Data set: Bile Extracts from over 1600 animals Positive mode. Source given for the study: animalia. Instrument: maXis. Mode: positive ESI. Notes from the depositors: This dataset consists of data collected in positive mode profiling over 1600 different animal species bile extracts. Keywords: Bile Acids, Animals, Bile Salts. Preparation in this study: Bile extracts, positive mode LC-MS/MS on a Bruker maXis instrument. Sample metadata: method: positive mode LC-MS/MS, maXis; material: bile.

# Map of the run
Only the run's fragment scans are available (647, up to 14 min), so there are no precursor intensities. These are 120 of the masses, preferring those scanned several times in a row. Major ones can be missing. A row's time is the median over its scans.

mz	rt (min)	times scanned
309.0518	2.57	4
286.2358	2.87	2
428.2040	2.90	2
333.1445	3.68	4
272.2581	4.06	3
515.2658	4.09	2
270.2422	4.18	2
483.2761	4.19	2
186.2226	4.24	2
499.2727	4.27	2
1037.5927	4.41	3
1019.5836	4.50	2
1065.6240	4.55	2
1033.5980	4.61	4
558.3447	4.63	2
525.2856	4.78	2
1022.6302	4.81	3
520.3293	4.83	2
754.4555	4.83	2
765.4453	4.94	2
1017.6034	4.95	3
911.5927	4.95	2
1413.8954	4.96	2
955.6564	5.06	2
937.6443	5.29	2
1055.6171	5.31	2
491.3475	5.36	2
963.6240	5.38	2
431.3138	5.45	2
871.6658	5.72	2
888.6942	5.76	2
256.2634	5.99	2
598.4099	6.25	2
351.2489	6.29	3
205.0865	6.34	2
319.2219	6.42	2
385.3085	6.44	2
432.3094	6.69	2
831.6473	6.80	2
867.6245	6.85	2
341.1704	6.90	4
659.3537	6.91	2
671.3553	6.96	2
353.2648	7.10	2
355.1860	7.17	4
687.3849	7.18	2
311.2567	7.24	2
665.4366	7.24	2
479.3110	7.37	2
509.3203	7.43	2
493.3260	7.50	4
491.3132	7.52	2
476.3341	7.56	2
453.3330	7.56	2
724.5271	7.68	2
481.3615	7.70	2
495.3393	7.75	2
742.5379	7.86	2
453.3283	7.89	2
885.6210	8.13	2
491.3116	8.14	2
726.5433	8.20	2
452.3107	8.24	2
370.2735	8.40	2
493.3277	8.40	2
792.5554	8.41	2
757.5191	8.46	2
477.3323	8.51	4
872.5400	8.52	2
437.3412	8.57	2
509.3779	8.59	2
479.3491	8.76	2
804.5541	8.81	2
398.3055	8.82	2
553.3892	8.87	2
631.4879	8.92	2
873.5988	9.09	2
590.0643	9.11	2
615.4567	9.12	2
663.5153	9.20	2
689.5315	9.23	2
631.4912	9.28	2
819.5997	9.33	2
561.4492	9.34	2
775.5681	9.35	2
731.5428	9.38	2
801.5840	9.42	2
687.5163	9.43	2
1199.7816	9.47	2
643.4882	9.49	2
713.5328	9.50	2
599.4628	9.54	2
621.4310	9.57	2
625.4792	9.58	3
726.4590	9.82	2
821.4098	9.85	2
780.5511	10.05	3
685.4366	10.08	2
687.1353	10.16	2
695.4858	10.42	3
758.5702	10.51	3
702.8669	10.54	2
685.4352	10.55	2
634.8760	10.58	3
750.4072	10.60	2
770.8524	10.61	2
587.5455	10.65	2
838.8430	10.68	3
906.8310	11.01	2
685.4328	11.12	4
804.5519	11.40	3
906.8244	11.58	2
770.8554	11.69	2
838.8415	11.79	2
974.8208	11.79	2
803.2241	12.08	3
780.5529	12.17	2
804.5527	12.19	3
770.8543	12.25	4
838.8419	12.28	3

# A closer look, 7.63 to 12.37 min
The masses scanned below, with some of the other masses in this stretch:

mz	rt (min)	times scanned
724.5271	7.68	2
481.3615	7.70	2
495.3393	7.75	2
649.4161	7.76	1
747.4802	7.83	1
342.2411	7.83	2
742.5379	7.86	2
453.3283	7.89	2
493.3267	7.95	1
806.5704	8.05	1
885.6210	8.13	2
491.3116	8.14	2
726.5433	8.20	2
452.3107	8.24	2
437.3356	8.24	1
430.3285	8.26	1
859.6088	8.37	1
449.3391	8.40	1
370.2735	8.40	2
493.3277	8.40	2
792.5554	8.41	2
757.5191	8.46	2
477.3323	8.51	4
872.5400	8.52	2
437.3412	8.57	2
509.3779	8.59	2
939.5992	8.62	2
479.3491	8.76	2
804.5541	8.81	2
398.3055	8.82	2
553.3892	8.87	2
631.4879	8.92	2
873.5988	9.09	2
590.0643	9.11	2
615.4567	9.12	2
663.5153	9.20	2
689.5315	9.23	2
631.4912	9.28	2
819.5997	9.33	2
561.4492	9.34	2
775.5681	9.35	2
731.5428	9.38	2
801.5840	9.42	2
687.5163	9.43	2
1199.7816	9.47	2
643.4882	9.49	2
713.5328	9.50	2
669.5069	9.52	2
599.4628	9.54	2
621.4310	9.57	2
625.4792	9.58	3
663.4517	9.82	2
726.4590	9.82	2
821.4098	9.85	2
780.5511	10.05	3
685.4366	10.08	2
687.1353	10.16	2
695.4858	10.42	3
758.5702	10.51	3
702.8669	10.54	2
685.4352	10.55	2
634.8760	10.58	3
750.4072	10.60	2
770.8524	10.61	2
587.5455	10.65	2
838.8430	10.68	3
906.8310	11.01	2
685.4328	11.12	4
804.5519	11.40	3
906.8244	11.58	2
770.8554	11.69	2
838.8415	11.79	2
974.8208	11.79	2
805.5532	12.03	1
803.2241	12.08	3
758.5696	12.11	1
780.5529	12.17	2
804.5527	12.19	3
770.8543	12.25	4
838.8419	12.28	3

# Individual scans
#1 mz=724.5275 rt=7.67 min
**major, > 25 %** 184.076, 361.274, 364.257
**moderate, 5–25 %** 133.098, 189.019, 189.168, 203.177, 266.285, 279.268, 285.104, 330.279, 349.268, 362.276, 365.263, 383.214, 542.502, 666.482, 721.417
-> Composition C41H75NO7P+; not identified further. (p = 0.98). Likely class: Glycerophospholipids.
Assigned peaks: 184.076 C12H10NO+ | 203.177 C15H23+ | 266.285 C18H36N+ | 279.268 C19H35O+ | 330.279 C22H36NO+ | 361.274 C23H37O3+ | 364.257 C18H39NO4P+ | 666.482 C38H69NO6P+

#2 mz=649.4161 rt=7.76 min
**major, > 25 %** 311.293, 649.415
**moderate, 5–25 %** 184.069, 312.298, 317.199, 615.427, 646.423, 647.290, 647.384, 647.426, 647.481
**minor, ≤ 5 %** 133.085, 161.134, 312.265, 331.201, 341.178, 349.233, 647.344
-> Neutral losses: H2S to 615.427. Formula: undetermined. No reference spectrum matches.

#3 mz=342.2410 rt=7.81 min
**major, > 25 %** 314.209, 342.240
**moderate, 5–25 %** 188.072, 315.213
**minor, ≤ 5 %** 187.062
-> Ion C22H32NO2+, likely [M+H]+ of C22H31NO2; structure open. (p = 0.79).
Assigned peaks: 314.209 C20H28NO2+ | 342.240 C22H32NO2+ (precursor)
Structure candidates for C22H31NO2 [M+H]+, most likely first: 0.18 CCCCCCCCCCc1cc(C(=O)OCC)c2ccccc2n1 (in silico) | 0.82 other

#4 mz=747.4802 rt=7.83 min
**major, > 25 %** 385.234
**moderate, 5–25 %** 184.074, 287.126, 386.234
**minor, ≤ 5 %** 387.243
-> Composition C44H68NaO8+; not identified further. (p = 0.96) Likely class: Benzene and substituted derivatives.

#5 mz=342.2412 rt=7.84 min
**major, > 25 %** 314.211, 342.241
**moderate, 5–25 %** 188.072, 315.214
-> Ion C22H32NO2+, likely [M+H]+ of C22H31NO2; structure open. (p = 0.79).
Assigned peaks: 314.211 C20H28NO2+ | 342.241 C22H32NO2+ (precursor)
Structure candidates for C22H31NO2 [M+H]+, most likely first: 0.18 CCCCCCCCCCc1cc(C(=O)OCC)c2ccccc2n1 (in silico) | 0.82 other

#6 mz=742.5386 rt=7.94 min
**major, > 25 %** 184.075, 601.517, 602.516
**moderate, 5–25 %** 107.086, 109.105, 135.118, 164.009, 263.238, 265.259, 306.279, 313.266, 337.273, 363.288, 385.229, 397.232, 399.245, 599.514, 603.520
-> Composition C41H77NO8P+; not identified further. (p = 0.99). Likely class: Glycerophospholipids.
Assigned peaks: 107.086 C8H11+ | 135.118 C10H15+ | 164.009 C4H7NO4P+ | 184.075 C12H10NO+ | 263.238 C18H31O+ | 306.279 C20H36NO+ | 337.273 C21H37O3+ | 363.288 C23H39O3+ | 599.514 C36H72O4P+ | 601.517 C39H69O4+ | 602.516 C38H68NO4+

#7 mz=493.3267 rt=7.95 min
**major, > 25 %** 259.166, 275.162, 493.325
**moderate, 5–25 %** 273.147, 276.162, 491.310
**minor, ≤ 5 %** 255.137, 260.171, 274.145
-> Ranked ion formulas (unconfirmed): C27H45N2O6+ 0.72. If right, neutral C27H44N2O6, [M+H]+. Assuming C27H45N2O6+: assigned ions: 274.145 C16H20NO3+, 273.147 C17H21O3+, 259.166 C12H23N2O4+. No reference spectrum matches.

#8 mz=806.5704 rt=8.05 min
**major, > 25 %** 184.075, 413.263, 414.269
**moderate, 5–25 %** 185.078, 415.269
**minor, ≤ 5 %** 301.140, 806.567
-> Lipid: PC 38:6 (C46H80NO8P, [M+H]+).
Assigned peaks: 184.075 C12H10NO+

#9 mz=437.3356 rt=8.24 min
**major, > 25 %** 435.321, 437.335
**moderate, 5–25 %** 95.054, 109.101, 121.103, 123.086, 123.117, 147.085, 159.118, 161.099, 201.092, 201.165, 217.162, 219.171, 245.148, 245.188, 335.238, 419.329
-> Tentative composition C28H46NaO2+. This ion alone may not settle the call.

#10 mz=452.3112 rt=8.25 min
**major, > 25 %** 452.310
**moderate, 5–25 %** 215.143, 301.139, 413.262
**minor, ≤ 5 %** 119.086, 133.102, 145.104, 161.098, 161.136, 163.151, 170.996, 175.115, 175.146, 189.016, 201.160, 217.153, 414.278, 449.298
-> Small ions: 133.102 C10H13+, 119.086 C9H11+. Formula: undetermined. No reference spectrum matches.

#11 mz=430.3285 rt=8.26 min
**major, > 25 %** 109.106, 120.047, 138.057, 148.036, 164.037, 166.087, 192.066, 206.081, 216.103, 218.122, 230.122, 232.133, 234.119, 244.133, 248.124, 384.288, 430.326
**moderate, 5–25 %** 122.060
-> Neutral losses: C2H6O to 384.288. Formula: undetermined. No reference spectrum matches.

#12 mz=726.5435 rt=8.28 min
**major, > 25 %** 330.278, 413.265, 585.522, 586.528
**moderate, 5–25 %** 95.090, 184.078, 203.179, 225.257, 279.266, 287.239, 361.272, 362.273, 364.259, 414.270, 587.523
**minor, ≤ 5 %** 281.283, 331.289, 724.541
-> Tentative composition C41H77NO7P+. (p = 0.74).
Assigned peaks: 203.179 C15H23+ | 225.257 C16H33+ | 279.266 C19H35O+ | 281.283 C19H37O+ | 287.239 C20H31O+ | 330.278 C22H36NO+ | 361.272 C23H37O3+ | 364.259 C18H39NO4P+ | 413.265 C19H42O7P+ | 585.522 C39H69O3+ | 586.528 C35H73NO3P+

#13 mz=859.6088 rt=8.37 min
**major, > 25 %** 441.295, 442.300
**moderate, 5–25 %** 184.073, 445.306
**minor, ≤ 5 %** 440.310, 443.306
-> Composition C52H84NaO8+; not identified further. (p = 0.99)

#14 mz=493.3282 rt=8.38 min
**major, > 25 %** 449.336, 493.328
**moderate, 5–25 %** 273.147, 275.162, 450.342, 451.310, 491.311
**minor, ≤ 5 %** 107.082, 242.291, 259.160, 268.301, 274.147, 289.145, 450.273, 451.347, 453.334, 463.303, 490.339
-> Tentative composition C30H46NaO4+. (p = 0.53).
Assigned peaks: 289.145 C17H21O4+ | 449.336 C29H46NaO2+ | 493.328 C30H46NaO4+ (precursor)

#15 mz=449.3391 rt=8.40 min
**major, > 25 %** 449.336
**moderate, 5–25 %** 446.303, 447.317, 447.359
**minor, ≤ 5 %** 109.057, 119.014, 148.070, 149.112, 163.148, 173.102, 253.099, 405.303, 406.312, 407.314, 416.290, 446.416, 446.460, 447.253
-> Tentative composition C29H46NaO2+. This ion alone may not settle the call.

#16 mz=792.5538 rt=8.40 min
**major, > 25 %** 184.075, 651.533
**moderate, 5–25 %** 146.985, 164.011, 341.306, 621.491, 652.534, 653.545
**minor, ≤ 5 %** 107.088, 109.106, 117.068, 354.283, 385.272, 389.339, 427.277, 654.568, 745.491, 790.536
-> Composition C45H79NO8P+; not identified further. (p = 0.97). Likely class: Glycerophospholipids.
Assigned peaks: 146.985 C4H4O4P+ | 164.011 C4H7NO4P+ | 341.306 C21H41O3+ | 389.339 C26H45O2+ | 621.491 C41H65O4+ | 651.533 C43H71O4+

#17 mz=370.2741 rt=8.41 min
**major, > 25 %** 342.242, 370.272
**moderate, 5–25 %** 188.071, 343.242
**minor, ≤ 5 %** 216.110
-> Neutral losses: C2H4 to 342.242. Ranked ion formulas (unconfirmed): C24H36NO2+ 0.60. If right, neutral C24H35NO2, [M+H]+. Assuming C24H36NO2+: assigned ions: 342.242 C22H32NO2+, 188.071 C11H10NO2+. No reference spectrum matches.

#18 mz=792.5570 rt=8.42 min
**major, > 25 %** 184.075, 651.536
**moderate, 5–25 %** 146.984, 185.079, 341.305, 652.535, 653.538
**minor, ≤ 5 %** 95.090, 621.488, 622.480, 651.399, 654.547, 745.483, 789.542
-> Composition C45H79NO8P+; not identified further. (p = 0.97). Likely class: Glycerophospholipids.
Assigned peaks: 146.984 C4H4O4P+ | 341.305 C21H41O3+ | 651.399 C36H60O8P+ | 651.536 C43H71O4+

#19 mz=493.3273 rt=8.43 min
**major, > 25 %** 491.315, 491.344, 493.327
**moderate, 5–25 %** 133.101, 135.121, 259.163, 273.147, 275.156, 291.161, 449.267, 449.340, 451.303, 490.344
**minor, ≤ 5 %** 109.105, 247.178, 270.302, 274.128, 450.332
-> Tentative composition C30H46NaO4+.

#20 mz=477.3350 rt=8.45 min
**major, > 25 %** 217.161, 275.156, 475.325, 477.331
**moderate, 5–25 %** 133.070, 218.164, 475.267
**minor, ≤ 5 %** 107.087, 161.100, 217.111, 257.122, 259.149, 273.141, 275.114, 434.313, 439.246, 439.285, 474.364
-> Tentative composition C30H46NaO3+. This ion alone may not settle the call. Much of the strong signal is not assigned to this ion.

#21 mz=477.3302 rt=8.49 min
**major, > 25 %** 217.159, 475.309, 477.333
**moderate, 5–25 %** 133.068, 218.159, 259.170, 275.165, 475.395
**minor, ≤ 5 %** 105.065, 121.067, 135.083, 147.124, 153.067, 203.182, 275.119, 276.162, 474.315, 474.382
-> Tentative composition C30H46NaO3+. This ion alone may not settle the call.

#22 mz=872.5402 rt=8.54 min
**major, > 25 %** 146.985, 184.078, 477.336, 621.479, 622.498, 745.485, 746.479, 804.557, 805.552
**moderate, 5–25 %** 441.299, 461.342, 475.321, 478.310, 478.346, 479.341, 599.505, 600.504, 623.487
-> Tentative composition C47H80NNaO10P+. This ion alone may not settle the call. (p = 0.71).
Assigned peaks: 146.985 C4H4O4P+

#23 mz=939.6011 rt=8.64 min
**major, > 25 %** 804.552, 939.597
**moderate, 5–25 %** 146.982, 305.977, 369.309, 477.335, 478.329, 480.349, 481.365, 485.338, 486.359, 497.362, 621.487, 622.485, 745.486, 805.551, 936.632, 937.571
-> A weak lead: PI 42:6, C51H87O13P, [M+H]+. A better scan would help confirm this. (p = 0.68).
Assigned peaks: 146.982 C4H4O4P+ | 939.597 C51H88O13P+ (precursor)

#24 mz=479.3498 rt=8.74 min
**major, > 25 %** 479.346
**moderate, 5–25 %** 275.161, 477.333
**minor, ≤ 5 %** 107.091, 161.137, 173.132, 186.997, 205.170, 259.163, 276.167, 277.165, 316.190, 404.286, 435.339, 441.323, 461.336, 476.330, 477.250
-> Tentative composition C30H48NaO3+. This ion alone may not settle the call.

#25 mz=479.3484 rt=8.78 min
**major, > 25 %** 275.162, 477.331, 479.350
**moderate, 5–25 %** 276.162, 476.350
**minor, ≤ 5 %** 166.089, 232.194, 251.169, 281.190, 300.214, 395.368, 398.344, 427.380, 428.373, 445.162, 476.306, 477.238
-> Tentative composition C30H48NaO3+. This ion alone may not settle the call.

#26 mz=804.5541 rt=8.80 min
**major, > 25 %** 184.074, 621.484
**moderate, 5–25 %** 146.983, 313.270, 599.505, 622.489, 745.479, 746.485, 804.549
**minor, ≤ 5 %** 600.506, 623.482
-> Lipid PC 38:7 (C46H78NO8P, [M+H]+); chains and positions are not fixed. (p = 0.93).
Assigned peaks: 146.983 C4H4O4P+ | 599.505 C39H67O4+ | 745.479 C43H70O8P+ | 804.549 C46H79NO8P+ (precursor)

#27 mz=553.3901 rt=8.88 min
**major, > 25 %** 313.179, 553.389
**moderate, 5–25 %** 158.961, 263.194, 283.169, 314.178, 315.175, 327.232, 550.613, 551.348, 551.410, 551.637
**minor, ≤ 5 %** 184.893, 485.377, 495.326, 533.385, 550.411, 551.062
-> Tentative composition C30H58NaO5S+. A better scan would help confirm this. (p = 0.69).
Assigned peaks: 313.179 C15H30NaO3S+ | 553.389 C30H58NaO5S+ (precursor)
Structure candidates for C30H58O5S [M+Na]+, most likely first: 0.24 Didodecyl 3,3'-sulphinylbispropionate, CCCCCCCCCCCCOC(=O)CC[S+]([O-])CCC(=O)OCCCCCCCCCCCC | 0.76 other

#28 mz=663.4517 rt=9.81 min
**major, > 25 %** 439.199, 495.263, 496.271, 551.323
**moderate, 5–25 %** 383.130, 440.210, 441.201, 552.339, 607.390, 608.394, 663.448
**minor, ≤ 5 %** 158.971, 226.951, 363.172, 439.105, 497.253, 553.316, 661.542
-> Level 3: C42H63O4P | [M+H]+ | Tris(2,4-di-tert-butylphenyl)phosphate or isomer | CC(C)(C)c1ccc(OP(=O)(Oc2ccc(C(C)(C)C)cc2C(C)(C)C)Oc2ccc(C(C)(C)C)cc2C(C)(C)C)c(C(C)(C)C)c1. Compound class: Organic phosphoric acids and derivatives.
Assigned peaks: 439.199 C26H32O4P+ | 495.263 C30H40O4P+ | 607.390 C38H56O4P+ | 663.448 C42H64O4P+ (precursor)

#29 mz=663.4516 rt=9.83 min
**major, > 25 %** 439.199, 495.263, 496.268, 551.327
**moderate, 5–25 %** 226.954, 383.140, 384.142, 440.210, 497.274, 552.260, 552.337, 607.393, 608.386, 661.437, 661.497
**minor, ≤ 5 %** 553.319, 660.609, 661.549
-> [M+H]+ of C42H63O4P. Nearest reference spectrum Tris(2,4-di-tert-butylphenyl)phosphate, CC(C)(C)c1ccc(OP(=O)(Oc2ccc(C(C)(C)C)cc2C(C)(C)C)Oc2ccc(C(C)(C)C)cc2C(C)(C)C)c(C(C)(C)C)c1; the fit is partial, so an isomer is as likely.
Assigned peaks: 383.140 C22H24O4P+ | 439.199 C26H32O4P+ | 495.263 C30H40O4P+ | 551.327 C34H48O4P+ | 607.393 C38H56O4P+

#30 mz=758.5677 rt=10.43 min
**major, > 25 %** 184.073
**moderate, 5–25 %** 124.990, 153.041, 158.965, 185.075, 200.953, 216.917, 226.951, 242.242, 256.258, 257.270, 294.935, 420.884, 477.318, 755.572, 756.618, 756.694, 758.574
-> phosphatidylcholine; PC 34:2; C42H80NO8P; [M+H]+.
Assigned peaks: 184.073 C5H15NO4P+ | 758.574 C42H81NO8P+ (precursor)

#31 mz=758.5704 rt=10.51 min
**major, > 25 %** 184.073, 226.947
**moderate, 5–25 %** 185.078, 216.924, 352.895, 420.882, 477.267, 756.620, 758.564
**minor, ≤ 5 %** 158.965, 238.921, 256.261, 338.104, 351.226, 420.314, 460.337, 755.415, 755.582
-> phosphatidylcholine; PC 34:2; C42H80NO8P; [M+H]+.
Assigned peaks: 184.073 C5H15NO4P+ | 256.261 C16H34NO+ | 758.564 C42H81NO8P+ (precursor)

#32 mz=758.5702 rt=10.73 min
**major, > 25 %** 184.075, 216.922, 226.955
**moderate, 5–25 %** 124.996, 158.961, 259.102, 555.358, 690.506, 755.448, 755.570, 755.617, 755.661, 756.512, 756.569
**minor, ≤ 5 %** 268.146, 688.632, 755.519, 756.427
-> Level 3: PC 34:2 | C42H80NO8P | [M+H]+.
Assigned peaks: 690.506 C37H73NO8P+

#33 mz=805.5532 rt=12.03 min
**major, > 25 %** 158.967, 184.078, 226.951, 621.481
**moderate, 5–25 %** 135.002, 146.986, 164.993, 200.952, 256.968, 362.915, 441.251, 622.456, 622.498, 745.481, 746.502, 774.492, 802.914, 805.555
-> Tentative composition C46H79NO8P+. The selected precursor is its M+1 isotope peak.

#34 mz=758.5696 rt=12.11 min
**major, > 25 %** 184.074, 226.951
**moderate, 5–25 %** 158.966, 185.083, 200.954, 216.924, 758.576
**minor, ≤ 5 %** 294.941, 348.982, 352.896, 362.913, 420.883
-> Fragments are those of a phosphatidylcholine. Mass fits PC 34:2, C42H80NO8P, as [M+H]+.

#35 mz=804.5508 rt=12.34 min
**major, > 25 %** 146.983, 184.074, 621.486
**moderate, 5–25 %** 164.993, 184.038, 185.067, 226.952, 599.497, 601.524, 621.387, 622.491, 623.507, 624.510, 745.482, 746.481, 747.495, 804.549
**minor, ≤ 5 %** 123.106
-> Composition C44H80NNaO8P+; not identified further. (p = 0.98). Likely class: Glycerophospholipids.
Assigned peaks: 146.983 C4H4O4P+ | 745.482 C41H71NaO8P+ | 747.495 C41H73NaO8P+ | 804.549 C44H80NNaO8P+ (precursor)

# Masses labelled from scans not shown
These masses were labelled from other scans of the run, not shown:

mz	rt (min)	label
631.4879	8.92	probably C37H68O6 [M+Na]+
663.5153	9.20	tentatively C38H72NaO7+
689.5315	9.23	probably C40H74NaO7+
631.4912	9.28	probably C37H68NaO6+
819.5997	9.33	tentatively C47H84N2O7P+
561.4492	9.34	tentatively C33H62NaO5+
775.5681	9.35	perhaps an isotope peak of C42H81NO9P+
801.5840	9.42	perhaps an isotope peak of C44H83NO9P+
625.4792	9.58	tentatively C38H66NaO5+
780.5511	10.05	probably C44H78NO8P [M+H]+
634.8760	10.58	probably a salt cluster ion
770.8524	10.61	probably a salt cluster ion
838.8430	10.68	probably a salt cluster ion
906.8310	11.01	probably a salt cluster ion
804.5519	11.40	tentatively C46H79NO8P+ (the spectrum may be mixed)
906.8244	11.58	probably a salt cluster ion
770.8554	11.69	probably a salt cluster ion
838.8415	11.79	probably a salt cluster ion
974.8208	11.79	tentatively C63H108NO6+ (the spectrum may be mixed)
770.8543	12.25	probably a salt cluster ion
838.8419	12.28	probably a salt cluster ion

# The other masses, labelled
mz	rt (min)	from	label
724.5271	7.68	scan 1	C41H75NO7P+
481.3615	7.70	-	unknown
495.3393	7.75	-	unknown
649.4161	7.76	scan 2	unknown
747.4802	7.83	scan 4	C44H68NaO8+
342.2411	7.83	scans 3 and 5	probably C22H31NO2 [M+H]+
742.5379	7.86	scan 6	C41H77NO8P+
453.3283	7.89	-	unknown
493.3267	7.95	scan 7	unknown
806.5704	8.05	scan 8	PC 38:6, C46H80NO8P [M+H]+
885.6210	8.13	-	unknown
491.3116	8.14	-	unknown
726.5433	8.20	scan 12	tentatively C41H77NO7P+
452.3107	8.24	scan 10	unknown
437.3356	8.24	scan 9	tentatively C28H46NaO2+
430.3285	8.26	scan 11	unknown
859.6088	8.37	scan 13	C52H84NaO8+
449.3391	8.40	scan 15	tentatively C29H46NaO2+
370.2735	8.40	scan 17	unknown
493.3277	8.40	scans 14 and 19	tentatively C30H46NaO4+
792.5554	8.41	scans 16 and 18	C45H79NO8P+
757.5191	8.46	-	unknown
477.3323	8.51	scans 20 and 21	tentatively C30H46NaO3+ (the spectrum may be mixed)
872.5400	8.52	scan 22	tentatively C47H80NNaO10P+
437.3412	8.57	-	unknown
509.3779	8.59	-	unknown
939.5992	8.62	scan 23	tentatively PI 42:6, C51H87O13P [M+H]+
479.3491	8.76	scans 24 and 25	tentatively C30H48NaO3+
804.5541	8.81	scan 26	PC 38:7, C46H78NO8P [M+H]+
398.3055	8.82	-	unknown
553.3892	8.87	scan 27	tentatively C30H58NaO5S+
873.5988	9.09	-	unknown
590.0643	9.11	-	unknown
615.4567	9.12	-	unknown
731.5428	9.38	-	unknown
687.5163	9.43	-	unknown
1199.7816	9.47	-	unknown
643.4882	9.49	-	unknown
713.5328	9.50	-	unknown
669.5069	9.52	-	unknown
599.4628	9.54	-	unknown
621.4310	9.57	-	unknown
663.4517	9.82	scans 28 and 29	tentatively Tris(2,4-di-tert-butylphenyl)phosphate or an isomer, C42H63O4P [M+H]+, usually a lab contaminant
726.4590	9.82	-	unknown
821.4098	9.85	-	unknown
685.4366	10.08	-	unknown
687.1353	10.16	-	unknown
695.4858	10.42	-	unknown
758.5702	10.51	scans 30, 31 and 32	PC 34:2, C42H80NO8P [M+H]+
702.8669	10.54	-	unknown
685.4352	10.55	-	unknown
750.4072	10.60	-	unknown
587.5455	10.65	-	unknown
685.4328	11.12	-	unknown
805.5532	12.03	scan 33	perhaps an isotope peak of C46H79NO8P+
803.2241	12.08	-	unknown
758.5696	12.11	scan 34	PC 34:2, C42H80NO8P [M+H]+
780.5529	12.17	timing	probably [M+Na]+ of the molecule that gives 758.5696 (PC 34:2)
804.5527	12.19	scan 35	C44H80NNaO8P+

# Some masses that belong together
- At 12.11 min, 2 masses probably come from one molecule, PC 34:2 (C42H80NO8P): 758.5696 [M+H]+ and 780.5529 [M+Na]+.